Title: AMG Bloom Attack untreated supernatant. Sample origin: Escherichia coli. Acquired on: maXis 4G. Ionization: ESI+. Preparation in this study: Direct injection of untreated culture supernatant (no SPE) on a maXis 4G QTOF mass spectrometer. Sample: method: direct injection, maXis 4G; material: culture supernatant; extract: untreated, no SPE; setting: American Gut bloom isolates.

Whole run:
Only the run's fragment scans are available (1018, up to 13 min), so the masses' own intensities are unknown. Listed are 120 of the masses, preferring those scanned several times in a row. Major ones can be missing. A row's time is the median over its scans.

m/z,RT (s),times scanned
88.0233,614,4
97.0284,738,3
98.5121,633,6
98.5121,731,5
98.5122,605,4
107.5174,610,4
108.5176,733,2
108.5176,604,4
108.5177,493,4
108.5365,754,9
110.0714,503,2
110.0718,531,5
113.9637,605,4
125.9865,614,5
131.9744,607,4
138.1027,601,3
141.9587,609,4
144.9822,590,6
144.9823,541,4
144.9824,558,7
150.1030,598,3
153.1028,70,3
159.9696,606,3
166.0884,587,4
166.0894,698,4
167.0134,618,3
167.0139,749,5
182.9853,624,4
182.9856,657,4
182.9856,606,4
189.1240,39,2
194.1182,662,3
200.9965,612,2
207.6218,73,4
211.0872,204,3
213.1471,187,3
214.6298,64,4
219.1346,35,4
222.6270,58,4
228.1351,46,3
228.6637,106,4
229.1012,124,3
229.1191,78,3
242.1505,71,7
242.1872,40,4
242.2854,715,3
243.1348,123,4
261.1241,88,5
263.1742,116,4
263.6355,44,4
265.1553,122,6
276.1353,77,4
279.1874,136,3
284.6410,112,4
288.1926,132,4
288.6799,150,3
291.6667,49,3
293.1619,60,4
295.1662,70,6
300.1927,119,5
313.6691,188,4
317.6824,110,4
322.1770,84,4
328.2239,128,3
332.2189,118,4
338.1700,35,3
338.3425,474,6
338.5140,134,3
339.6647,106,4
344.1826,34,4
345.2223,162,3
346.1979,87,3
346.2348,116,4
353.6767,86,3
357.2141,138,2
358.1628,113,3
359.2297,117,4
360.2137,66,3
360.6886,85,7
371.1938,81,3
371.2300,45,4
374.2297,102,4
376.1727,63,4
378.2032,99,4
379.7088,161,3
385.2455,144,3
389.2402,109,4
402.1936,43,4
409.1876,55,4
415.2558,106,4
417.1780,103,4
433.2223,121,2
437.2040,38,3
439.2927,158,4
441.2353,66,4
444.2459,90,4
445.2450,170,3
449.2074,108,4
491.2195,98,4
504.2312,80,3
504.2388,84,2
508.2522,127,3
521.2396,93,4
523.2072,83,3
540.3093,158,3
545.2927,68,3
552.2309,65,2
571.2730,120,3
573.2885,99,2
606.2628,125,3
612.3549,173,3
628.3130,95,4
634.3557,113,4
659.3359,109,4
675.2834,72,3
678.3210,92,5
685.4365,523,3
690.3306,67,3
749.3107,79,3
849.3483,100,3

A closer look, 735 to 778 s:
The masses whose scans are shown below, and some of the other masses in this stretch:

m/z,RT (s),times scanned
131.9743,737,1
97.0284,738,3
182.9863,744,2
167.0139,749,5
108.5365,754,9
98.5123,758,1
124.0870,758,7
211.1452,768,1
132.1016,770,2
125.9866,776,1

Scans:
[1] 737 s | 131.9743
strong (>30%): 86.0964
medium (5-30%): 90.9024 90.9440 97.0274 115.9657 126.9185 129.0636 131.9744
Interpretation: Reads as iron adduct ion (FeC2H6NO2+). A better scan would help confirm this.

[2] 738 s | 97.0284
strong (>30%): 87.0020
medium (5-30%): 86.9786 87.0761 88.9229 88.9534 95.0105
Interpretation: Tentative composition C5H5O2+. A better scan would help confirm this.

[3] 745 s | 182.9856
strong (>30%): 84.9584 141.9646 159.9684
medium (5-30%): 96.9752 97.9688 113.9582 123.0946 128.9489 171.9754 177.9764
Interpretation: Reads as inorganic or metal-containing ion. A better scan would help confirm this.

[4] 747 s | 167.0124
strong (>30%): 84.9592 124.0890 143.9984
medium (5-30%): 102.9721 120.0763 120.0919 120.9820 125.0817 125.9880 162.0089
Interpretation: Reads as calcium adduct ion (CaC5H7N2O2+).

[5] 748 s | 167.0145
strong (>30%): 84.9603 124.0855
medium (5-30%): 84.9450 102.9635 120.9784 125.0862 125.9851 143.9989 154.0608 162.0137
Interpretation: Reads as calcium adduct ion (CaC5H7N2O2+).

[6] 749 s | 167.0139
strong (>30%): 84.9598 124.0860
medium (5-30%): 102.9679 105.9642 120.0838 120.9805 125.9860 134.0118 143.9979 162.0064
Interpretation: Reads as calcium adduct ion (CaC5H7N2O2+).

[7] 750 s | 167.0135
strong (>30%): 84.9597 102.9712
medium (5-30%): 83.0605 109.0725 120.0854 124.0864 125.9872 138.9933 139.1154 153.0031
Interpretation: Reads as calcium adduct ion (CaC5H7N2O2+).

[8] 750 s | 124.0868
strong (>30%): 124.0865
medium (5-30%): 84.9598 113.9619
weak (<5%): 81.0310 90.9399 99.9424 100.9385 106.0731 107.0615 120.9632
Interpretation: Tentative composition C6H10N3+. A better scan would help confirm this.

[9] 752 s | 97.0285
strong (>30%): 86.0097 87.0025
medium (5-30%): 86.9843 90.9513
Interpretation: The ion is C5H5O2+. A better scan would help confirm this.

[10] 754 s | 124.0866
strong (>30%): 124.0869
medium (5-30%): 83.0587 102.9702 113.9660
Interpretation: Tentative composition C6H10N3+. A better scan would help confirm this.

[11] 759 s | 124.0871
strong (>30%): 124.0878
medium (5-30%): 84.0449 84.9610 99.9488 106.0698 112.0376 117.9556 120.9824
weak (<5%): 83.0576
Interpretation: Tentative composition C6H10N3+. A better scan would help confirm this.

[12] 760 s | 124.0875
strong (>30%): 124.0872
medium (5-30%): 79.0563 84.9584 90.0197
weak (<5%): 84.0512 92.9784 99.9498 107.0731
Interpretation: Likely formula C6H9N3 ([M+H]+, ion C6H10N3+).

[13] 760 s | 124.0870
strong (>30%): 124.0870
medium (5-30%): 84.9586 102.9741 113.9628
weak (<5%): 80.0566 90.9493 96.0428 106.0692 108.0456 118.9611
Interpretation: The ion is C6H10N3+. A better scan would help confirm this.

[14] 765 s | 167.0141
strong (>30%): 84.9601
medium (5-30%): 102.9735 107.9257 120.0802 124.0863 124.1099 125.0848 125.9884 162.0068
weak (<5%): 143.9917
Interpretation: Reads as inorganic or metal-containing ion.

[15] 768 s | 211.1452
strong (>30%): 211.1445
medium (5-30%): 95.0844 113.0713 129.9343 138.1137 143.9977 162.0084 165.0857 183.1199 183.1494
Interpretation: The ion is C11H19N2O2+. A better scan would help confirm this.

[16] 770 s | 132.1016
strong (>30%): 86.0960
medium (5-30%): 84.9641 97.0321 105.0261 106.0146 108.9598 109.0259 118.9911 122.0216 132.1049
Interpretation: Likely formula C6H13NO2 ([M+H]+, ion C6H14NO2+). Likely class: Carboxylic acids and derivatives.
Fragment ions:
  86.0960 C5H12N+ (CH2O2 lost)
Ranked candidates for C6H13NO2 [M+H]+:
  Isoleucine, CCC(C)C(N)C(=O)O 0.05
  Leucine, CC(C)CC(N)C(=O)O 0.05
  other 0.90

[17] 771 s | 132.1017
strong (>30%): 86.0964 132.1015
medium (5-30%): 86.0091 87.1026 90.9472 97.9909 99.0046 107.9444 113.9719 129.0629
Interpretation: Likely formula C6H13NO2 ([M+H]+, ion C6H14NO2+). Likely class: Carboxylic acids and derivatives.
Fragment ions:
  86.0964 C5H12N+ (CH2O2 lost)
  132.1015 C6H14NO2+ precursor
Ranked candidates for C6H13NO2 [M+H]+:
  Leucine, CC(C)CC(N)C(=O)O 0.34
  Isoleucine, CCC(C)C(N)C(=O)O 0.04
  other 0.62

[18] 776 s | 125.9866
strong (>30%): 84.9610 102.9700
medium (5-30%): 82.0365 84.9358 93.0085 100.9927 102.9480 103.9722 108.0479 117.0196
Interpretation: Reads as calcium adduct ion (CaC3H4NO2+). A better scan would help confirm this.

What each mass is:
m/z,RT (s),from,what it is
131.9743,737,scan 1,probably an iron adduct ion
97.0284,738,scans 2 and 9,tentatively C5H5O2+
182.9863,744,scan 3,probably an inorganic or metal-containing ion
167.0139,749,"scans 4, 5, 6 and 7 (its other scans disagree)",probably a calcium adduct ion
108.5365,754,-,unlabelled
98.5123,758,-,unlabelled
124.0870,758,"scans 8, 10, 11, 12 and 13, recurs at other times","probably C6H9N3 [M+H]+ (perhaps background, or a peak's tail)"
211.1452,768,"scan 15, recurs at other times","probably C11H19N2O2+ (perhaps background, or a peak's tail)"
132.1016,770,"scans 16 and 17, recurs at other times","probably C6H13NO2 [M+H]+ (perhaps background, or a peak's tail)"
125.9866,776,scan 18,probably a calcium adduct ion